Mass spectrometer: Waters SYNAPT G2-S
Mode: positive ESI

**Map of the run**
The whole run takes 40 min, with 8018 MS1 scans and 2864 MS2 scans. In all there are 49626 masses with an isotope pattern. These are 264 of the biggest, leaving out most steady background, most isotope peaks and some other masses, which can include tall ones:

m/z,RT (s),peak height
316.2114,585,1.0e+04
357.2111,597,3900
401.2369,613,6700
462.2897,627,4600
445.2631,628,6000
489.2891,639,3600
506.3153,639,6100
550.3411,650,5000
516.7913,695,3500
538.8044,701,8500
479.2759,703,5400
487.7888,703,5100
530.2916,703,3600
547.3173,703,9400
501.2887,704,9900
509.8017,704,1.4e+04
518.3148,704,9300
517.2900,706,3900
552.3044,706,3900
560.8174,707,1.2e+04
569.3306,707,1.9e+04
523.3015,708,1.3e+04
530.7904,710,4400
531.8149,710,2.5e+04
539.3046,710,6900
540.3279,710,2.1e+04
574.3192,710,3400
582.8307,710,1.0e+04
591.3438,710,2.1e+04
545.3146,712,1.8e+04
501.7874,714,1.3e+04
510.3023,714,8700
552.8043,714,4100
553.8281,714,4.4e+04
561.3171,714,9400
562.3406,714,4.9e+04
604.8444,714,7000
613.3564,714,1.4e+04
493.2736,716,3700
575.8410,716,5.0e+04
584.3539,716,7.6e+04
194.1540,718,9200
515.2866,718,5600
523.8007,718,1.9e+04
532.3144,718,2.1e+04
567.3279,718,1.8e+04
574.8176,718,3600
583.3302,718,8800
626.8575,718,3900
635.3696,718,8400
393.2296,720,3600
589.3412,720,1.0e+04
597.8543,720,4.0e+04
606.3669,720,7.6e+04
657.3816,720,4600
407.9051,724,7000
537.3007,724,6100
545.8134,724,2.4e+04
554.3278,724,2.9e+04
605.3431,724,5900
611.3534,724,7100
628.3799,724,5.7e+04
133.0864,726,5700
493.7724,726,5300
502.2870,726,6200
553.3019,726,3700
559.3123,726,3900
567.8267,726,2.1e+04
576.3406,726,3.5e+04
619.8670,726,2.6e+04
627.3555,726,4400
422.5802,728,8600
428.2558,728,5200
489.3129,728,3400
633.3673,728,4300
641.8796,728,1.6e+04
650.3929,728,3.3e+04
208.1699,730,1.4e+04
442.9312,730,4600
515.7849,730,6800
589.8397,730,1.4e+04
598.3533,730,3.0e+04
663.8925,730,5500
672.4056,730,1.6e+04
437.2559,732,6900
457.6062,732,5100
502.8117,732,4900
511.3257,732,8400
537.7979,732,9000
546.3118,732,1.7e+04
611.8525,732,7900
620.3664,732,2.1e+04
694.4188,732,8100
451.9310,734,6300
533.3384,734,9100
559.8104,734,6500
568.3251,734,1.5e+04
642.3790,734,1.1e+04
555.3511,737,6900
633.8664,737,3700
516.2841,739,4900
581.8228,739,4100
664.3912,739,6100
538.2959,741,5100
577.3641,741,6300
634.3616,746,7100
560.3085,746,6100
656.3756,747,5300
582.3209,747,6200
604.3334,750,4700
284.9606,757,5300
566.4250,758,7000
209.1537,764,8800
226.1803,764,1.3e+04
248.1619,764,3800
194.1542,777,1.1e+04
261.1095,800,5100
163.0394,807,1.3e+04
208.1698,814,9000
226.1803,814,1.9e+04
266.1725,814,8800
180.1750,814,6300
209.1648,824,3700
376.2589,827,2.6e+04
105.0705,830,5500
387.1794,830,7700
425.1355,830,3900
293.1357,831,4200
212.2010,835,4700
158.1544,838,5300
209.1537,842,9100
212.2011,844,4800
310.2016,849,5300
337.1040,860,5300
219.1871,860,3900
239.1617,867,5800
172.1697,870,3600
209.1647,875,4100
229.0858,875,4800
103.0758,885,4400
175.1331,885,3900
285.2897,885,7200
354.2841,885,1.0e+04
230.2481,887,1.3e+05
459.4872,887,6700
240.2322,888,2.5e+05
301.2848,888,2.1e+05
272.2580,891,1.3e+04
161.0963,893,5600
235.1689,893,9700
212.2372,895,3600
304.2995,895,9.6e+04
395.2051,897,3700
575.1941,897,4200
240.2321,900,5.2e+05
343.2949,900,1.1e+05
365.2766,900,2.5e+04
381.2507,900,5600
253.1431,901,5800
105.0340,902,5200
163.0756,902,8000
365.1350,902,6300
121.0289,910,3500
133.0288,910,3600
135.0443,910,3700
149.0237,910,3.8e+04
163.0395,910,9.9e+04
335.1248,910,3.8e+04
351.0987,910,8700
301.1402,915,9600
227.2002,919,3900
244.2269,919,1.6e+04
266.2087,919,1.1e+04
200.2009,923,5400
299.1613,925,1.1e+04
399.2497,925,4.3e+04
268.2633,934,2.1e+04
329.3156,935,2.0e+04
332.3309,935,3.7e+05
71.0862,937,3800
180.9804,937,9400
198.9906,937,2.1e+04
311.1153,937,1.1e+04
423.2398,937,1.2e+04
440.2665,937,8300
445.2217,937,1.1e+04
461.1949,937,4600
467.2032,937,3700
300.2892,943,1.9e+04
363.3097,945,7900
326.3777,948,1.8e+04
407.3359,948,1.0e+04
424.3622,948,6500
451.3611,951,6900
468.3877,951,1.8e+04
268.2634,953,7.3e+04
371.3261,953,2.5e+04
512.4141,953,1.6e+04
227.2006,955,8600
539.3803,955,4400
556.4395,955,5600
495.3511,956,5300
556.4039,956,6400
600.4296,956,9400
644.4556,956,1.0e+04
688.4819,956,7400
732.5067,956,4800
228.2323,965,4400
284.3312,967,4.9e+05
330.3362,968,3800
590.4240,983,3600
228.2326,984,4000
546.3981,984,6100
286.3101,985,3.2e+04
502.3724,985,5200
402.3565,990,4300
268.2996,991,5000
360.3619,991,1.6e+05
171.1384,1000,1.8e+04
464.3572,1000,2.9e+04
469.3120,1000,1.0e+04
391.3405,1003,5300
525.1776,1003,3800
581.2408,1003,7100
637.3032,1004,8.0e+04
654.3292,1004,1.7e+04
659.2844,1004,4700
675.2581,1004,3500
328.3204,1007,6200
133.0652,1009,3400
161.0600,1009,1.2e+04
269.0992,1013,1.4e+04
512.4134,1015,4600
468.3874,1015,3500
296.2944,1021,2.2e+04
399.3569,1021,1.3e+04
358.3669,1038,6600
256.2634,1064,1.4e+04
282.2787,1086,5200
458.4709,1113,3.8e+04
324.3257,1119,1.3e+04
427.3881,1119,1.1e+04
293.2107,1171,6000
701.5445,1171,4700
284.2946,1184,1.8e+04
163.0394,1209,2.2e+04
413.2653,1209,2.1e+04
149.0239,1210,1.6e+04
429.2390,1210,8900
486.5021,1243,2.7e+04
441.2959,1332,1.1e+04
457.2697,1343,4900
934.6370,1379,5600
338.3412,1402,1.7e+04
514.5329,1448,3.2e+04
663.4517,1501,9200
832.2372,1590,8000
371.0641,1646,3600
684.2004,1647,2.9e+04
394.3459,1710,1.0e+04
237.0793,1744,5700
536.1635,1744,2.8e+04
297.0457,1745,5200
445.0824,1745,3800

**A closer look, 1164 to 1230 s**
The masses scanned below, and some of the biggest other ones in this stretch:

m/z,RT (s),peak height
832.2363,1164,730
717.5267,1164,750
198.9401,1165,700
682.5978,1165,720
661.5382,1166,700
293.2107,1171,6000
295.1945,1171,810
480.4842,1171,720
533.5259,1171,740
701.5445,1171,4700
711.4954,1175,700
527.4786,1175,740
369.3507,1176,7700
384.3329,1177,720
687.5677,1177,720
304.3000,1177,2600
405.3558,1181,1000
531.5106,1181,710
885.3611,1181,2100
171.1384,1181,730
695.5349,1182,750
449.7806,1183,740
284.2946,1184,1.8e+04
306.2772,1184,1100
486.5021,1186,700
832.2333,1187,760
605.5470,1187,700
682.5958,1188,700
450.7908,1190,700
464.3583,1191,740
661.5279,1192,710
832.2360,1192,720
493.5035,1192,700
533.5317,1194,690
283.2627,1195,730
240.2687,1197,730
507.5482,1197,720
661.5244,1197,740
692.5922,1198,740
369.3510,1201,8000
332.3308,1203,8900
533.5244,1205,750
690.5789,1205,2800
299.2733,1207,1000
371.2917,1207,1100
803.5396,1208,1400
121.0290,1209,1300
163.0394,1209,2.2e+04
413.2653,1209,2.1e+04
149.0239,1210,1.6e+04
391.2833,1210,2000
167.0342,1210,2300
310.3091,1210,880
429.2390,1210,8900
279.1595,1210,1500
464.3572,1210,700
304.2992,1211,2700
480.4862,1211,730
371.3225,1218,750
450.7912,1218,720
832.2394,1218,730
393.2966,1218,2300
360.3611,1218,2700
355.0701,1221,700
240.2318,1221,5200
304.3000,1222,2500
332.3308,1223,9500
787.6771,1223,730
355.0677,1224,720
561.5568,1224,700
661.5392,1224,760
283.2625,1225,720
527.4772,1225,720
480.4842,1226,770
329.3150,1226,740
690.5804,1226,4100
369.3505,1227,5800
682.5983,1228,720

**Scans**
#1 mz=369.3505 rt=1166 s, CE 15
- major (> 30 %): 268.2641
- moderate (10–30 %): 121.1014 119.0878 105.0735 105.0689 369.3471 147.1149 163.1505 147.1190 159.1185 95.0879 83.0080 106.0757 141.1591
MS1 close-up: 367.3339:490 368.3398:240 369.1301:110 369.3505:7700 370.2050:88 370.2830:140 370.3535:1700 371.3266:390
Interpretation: Best ion formula, uncertain: C27H45+. The call may need more than this one scan. Some main peaks are unassigned, so the spectrum may be mixed.

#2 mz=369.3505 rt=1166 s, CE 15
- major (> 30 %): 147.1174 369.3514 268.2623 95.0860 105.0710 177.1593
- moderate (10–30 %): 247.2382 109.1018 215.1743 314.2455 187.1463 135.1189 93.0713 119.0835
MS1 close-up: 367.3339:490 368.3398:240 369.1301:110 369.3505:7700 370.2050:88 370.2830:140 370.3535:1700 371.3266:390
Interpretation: Best ion formula, uncertain: C27H45+. (p = 0.54).
Peaks:
- 369.3514: precursor
- 247.2382: C18H31+
- 187.1463: C14H19+
- 147.1174: C11H15+
- 119.0835: C9H11+
- 109.1018: C8H13+
- 105.0710: C8H9+
- 95.0860: C7H11+
- 93.0713: C7H9+

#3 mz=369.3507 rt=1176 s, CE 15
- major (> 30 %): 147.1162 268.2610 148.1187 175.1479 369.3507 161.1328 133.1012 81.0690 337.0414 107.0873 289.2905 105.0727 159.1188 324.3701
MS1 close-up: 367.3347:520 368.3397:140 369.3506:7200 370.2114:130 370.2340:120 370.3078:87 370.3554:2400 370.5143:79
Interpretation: Best ion formula, uncertain: C27H45+. The call may need more than this one scan. Some main peaks are unassigned, so the spectrum may be mixed.

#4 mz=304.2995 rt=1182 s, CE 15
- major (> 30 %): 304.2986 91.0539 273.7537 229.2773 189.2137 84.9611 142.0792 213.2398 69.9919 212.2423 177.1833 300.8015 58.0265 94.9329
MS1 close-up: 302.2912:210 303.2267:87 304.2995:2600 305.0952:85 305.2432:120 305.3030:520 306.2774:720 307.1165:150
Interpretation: Best ion formula, uncertain: C21H38N+. The call may need more than this one scan. Some main peaks are unassigned, so the spectrum may be mixed.

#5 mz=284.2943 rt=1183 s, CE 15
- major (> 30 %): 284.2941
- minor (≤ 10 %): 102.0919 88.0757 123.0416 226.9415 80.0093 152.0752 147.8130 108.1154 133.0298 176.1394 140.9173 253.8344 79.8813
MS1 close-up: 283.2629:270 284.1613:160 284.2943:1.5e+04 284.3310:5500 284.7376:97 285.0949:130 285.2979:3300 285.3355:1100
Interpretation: Best ion formula, uncertain: C18H38NO+.

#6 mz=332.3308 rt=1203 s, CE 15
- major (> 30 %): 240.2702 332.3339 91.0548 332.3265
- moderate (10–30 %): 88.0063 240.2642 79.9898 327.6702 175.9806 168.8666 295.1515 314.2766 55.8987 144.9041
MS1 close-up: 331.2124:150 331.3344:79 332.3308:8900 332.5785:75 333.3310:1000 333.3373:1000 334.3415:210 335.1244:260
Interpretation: Tentatively Benzyl-dimethyl-tetradecylammonium, CCCCCCCCCCCCCC[N+](C)(C)Cc1ccccc1 or a related isomer (C23H42N, [M]+).

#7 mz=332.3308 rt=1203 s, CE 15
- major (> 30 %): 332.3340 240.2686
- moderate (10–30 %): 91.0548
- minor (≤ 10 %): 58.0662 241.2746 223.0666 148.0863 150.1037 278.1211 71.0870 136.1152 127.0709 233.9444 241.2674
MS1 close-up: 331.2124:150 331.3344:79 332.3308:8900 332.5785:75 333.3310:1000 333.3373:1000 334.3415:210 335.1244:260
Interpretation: Tentatively Benzyl-dimethyl-tetradecylammonium, CCCCCCCCCCCCCC[N+](C)(C)Cc1ccccc1 or a related isomer (C23H42N, [M]+). (p = 0.62).
Peaks:
- 240.2686: C16H34N+ (loss of C7H8)
- 91.0548: C7H7+
- 71.0870: C5H11+
- 58.0662: C3H8N+

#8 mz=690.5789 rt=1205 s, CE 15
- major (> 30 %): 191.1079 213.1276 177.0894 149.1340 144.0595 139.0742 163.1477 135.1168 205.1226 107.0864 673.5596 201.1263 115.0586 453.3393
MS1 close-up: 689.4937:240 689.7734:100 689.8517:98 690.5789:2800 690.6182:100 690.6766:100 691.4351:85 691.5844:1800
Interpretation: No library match. No confident formula. Low-mass fragments fit 135.1168 C10H15+, 107.0864 C8H11+.

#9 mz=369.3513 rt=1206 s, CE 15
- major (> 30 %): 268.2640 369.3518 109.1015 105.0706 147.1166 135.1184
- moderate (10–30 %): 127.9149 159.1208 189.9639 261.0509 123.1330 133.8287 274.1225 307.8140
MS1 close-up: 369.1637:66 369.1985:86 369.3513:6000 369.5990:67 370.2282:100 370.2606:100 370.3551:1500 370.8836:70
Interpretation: Best ion formula, uncertain: C27H45+. The call may need more than this one scan. Some main peaks are unassigned, so the spectrum may be mixed.

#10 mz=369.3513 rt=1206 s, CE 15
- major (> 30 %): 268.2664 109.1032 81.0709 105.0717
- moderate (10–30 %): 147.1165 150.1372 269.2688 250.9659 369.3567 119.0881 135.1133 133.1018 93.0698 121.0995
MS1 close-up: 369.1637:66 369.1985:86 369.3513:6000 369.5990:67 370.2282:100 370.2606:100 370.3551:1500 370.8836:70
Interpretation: Best ion formula, uncertain: C27H45+. The call may need more than this one scan. Some main peaks are unassigned, so the spectrum may be mixed.

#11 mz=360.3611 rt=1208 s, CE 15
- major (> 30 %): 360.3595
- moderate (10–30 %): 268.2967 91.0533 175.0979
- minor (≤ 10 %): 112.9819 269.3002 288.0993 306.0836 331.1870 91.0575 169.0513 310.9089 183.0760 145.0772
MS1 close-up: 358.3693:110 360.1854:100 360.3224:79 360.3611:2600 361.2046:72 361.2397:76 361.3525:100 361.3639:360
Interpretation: Tentatively Cetalkonium, CCCCCCCCCCCCCCCC[N+](C)(C)Cc1ccccc1 or a related isomer (C25H46N, [M]+).

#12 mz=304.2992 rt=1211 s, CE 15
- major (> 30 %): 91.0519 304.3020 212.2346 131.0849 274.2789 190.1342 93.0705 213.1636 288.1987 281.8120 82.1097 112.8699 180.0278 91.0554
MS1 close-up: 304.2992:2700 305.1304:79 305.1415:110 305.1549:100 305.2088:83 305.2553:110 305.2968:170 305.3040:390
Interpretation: The ion is C21H38N+. Some main peaks are unassigned, so the spectrum may be mixed.

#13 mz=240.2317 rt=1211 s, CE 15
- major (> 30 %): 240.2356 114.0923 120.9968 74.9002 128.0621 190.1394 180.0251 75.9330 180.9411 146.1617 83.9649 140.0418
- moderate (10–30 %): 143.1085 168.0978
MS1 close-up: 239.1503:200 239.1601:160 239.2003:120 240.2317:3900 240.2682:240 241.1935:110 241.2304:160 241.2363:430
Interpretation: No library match. No confident formula.

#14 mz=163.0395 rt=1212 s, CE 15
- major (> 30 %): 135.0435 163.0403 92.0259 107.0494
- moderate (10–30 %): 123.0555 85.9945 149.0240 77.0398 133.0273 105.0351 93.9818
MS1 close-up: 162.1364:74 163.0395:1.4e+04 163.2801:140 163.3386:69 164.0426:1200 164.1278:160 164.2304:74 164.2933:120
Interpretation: Ion C9H7O3+, likely [M+H]+ of C9H6O3; structure open. (p = 0.92).
Peaks:
- 149.0240: C8H5O3+ (loss of CH2)
- 135.0435: C8H7O2+ (loss of CO)
- 133.0273: C8H5O2+ (loss of CH2O)
- 107.0494: C7H7O+ (loss of C2O2)
- 77.0398: C6H5+ (loss of C3H2O3)

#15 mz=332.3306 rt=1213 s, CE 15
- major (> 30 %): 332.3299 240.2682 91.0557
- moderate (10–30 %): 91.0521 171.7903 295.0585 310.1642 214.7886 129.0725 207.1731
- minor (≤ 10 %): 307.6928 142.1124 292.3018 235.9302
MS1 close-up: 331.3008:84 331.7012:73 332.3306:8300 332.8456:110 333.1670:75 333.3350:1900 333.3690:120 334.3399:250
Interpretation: Tentatively Benzyl-dimethyl-tetradecylammonium, CCCCCCCCCCCCCC[N+](C)(C)Cc1ccccc1 or a related isomer (C23H42N, [M]+). (p = 0.60). Likely class: Benzene and substituted derivatives.
Peaks:
- 332.3299: precursor
- 292.3018: C20H38N+ (loss of C3H4)
- 240.2682: C16H34N+ (loss of C7H8)
- 91.0557: C7H7+
- 91.0521: C7H7+

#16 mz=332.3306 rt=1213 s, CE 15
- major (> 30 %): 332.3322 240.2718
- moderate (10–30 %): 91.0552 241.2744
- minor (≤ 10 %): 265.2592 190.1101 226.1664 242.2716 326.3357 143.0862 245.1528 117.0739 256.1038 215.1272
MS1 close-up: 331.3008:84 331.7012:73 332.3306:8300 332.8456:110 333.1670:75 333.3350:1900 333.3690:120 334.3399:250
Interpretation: The ion is C23H42N+.

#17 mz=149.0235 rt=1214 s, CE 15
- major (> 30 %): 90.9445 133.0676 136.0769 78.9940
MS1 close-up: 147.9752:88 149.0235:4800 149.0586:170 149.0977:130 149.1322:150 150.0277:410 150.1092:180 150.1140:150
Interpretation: Elutes with scan 14, whose fragments include this mass, so it may be a piece formed before the scan. Going by this scan only: The ion is C8H5O3+. Possibly formed in the source. Some main peaks are unassigned, so the spectrum may be mixed.

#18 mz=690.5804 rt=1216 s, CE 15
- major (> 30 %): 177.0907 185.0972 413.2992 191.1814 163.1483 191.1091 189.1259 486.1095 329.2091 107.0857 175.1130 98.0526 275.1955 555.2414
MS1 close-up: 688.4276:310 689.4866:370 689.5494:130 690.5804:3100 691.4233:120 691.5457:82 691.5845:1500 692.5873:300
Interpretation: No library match. No confident formula. Low-mass fragments fit 163.1483 C12H19+, 107.0857 C8H11+.

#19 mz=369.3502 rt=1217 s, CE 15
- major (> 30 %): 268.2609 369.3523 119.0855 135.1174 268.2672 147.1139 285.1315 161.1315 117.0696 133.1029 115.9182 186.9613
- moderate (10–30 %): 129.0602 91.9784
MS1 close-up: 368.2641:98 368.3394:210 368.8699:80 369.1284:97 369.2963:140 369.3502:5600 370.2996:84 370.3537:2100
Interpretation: Best ion formula, uncertain: C27H45+. The call may need more than this one scan. Some main peaks are unassigned, so the spectrum may be mixed.

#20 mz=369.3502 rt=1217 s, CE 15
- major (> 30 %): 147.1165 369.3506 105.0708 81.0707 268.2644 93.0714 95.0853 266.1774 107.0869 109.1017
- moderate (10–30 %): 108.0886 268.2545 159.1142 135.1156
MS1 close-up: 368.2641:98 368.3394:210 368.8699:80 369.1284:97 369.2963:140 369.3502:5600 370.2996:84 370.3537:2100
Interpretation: Best ion formula, uncertain: C27H45+. The call may need more than this one scan. Some main peaks are unassigned, so the spectrum may be mixed.

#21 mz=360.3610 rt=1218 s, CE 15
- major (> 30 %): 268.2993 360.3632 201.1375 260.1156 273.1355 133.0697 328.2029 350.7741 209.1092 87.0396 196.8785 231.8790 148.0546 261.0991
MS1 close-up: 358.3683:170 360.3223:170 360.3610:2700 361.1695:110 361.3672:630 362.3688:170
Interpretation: Tentatively Cetalkonium, CCCCCCCCCCCCCCCC[N+](C)(C)Cc1ccccc1 or a related isomer (C25H46N, [M]+). Some main peaks are unassigned, so the spectrum may be mixed.

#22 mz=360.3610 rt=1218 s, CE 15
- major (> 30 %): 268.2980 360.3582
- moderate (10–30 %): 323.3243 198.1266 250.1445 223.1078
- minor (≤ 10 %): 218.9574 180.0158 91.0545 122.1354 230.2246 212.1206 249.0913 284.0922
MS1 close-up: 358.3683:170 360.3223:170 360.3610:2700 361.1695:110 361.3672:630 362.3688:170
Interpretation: Tentatively Cetalkonium, CCCCCCCCCCCCCCCC[N+](C)(C)Cc1ccccc1 or a related isomer (C25H46N, [M]+). (p = 0.54). Likely class: Benzene and substituted derivatives.
Peaks:
- 360.3582: precursor
- 268.2980: C18H38N+ (loss of C7H8)
- 91.0545: C7H7+

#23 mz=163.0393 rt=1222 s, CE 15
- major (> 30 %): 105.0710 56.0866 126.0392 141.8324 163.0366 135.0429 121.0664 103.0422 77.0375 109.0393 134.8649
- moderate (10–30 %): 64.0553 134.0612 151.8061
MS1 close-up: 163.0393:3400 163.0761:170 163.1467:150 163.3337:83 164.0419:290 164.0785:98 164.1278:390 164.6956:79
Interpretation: The ion is C9H7O3+. This scan alone may not settle the call. Some main peaks are unassigned, so the spectrum may be mixed.

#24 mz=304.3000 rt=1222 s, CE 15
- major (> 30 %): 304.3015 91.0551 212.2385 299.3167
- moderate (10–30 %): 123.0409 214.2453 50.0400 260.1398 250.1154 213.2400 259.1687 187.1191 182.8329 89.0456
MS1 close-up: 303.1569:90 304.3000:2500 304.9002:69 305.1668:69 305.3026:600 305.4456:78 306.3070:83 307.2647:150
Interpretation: Tentatively Benzododecinium, CCCCCCCCCCCC[N+](C)(C)Cc1ccccc1 or a related isomer (C21H38N, [M]+). Some main peaks are unassigned, so the spectrum may be mixed.

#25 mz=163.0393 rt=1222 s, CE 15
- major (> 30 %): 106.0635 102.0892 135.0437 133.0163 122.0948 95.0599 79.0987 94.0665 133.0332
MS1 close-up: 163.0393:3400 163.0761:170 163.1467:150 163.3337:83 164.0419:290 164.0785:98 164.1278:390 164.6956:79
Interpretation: The ion is C9H7O3+. This scan alone may not settle the call. Some main peaks are unassigned, so the spectrum may be mixed.

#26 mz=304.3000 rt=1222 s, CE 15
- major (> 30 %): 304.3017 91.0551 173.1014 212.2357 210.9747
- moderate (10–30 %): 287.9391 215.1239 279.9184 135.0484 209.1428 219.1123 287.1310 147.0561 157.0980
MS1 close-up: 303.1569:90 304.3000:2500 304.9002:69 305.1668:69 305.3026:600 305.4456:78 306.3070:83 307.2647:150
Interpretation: Benzododecinium, CCCCCCCCCCCC[N+](C)(C)Cc1ccccc1 or a close isomer (C21H38N, [M]+).

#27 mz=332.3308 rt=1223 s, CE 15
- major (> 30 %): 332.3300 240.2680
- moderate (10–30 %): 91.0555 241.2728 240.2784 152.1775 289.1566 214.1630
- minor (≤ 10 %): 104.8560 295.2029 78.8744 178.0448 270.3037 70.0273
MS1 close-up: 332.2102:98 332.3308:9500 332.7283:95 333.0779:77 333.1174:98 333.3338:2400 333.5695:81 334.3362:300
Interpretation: Tentatively Benzyl-dimethyl-tetradecylammonium, CCCCCCCCCCCCCC[N+](C)(C)Cc1ccccc1 or a related isomer (C23H42N, [M]+).

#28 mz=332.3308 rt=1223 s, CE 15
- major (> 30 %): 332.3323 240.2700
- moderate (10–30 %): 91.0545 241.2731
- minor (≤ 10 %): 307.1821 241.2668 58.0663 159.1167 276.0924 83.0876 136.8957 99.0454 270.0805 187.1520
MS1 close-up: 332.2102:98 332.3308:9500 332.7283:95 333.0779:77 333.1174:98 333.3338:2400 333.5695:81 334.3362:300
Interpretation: Tentatively Benzyl-dimethyl-tetradecylammonium, CCCCCCCCCCCCCC[N+](C)(C)Cc1ccccc1 or a related isomer (C23H42N, [M]+). (p = 0.62). Likely class: Benzene and substituted derivatives.
Peaks:
- 332.3323: precursor
- 240.2700: C16H34N+ (loss of C7H8)
- 159.1167: C12H15+
- 91.0545: C7H7+
- 58.0663: C3H8N+

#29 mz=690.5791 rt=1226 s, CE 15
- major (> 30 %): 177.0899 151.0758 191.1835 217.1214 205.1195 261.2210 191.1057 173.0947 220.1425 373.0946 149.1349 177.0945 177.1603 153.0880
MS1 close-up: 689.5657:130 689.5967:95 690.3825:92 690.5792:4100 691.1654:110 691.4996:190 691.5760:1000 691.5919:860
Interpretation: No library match. No confident formula.

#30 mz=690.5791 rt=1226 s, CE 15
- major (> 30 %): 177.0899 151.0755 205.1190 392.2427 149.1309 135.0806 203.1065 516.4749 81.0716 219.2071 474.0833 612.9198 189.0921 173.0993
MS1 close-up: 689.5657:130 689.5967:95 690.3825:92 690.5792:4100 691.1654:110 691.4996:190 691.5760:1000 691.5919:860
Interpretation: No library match. Tentative formulas, best first: C41H76N3O5+, score 0.20.

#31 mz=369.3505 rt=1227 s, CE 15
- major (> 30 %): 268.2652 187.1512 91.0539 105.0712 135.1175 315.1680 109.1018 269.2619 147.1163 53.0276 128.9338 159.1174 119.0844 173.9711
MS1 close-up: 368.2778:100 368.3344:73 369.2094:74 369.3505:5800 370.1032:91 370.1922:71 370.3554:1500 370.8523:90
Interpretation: Best ion formula, uncertain: C27H45+. The call may need more than this one scan. Some main peaks are unassigned, so the spectrum may be mixed.

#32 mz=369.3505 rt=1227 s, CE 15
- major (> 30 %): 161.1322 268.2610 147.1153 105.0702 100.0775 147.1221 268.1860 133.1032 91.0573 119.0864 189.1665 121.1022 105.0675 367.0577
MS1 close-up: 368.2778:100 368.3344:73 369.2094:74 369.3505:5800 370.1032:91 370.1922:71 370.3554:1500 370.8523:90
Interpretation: Best ion formula, uncertain: C27H45+. The call may need more than this one scan. Some main peaks are unassigned, so the spectrum may be mixed.

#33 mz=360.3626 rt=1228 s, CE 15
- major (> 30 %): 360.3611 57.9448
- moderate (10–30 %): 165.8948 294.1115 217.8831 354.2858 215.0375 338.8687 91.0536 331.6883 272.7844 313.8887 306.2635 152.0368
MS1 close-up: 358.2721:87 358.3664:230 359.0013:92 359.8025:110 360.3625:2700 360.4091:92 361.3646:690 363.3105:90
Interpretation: The ion is C25H46N+. This scan alone may not settle the call. Some main peaks are unassigned, so the spectrum may be mixed.

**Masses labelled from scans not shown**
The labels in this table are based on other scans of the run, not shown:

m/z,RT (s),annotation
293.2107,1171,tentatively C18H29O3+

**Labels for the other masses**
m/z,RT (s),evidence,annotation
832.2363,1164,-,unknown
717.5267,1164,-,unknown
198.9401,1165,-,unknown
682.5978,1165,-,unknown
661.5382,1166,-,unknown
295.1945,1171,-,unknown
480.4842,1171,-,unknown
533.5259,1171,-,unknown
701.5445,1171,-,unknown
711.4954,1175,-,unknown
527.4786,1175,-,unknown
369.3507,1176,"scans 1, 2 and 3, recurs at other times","tentatively C27H45+ (the spectrum may be mixed) (perhaps background, or a peak's tail)"
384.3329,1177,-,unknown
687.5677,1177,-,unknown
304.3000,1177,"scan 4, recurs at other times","tentatively C21H38N+ (the spectrum may be mixed) (perhaps background, or a peak's tail)"
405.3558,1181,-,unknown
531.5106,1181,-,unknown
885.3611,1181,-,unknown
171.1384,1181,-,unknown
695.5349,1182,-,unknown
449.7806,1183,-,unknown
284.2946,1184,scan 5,tentatively C18H38NO+
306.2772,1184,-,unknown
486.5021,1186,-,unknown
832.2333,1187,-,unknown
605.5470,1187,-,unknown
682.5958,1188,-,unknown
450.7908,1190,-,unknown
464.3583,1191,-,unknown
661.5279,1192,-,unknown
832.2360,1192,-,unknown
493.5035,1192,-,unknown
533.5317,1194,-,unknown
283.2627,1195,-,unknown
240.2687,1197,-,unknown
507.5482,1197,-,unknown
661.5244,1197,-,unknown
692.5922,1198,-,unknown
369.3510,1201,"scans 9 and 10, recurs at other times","tentatively C27H45+ (the spectrum may be mixed) (perhaps background, or a peak's tail)"
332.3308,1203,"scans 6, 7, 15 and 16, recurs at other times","tentatively Benzyl-dimethyl-tetradecylammonium or an isomer, C23H42N [M]+, usually a lab contaminant (perhaps background, or a peak's tail)"
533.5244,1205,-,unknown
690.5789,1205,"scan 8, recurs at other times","unknown (perhaps background, or a peak's tail)"
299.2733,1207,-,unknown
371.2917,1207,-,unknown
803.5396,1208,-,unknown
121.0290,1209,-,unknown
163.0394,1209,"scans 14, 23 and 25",probably C9H6O3 [M+H]+
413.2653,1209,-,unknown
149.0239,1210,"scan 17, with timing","C8H5O3+, probably an in-source fragment of the molecule that gives 163.0394 (C9H6O3)"
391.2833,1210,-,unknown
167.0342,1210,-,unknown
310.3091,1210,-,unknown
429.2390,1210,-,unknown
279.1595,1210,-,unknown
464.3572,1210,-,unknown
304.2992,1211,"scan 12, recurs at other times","probably C21H38N+ (the spectrum may be mixed) (perhaps background, or a peak's tail)"
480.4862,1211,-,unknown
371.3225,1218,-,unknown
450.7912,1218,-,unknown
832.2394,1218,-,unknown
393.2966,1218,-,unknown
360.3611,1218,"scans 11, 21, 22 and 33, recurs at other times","tentatively Cetalkonium or an isomer, C25H46N [M]+, usually a lab contaminant (perhaps background, or a peak's tail)"
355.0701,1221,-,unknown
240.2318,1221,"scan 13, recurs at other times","unknown (perhaps background, or a peak's tail)"
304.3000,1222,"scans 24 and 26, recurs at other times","likely Benzododecinium or an isomer, C21H38N [M]+, usually a lab contaminant (perhaps background, or a peak's tail)"
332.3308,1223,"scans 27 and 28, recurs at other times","tentatively Benzyl-dimethyl-tetradecylammonium or an isomer, C23H42N [M]+, usually a lab contaminant (perhaps background, or a peak's tail)"
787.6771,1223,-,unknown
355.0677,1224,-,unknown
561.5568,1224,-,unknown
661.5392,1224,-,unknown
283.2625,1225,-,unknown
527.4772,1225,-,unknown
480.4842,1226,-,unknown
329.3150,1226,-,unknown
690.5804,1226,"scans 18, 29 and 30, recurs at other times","unknown (perhaps background, or a peak's tail)"
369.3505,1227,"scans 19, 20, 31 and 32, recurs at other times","tentatively C27H45+ (the spectrum may be mixed) (perhaps background, or a peak's tail)"
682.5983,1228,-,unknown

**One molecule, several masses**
- At 1209 s, 2 masses probably come from one molecule, C9H6O3: 163.0394 [M+H]+ and 149.0239 fragment.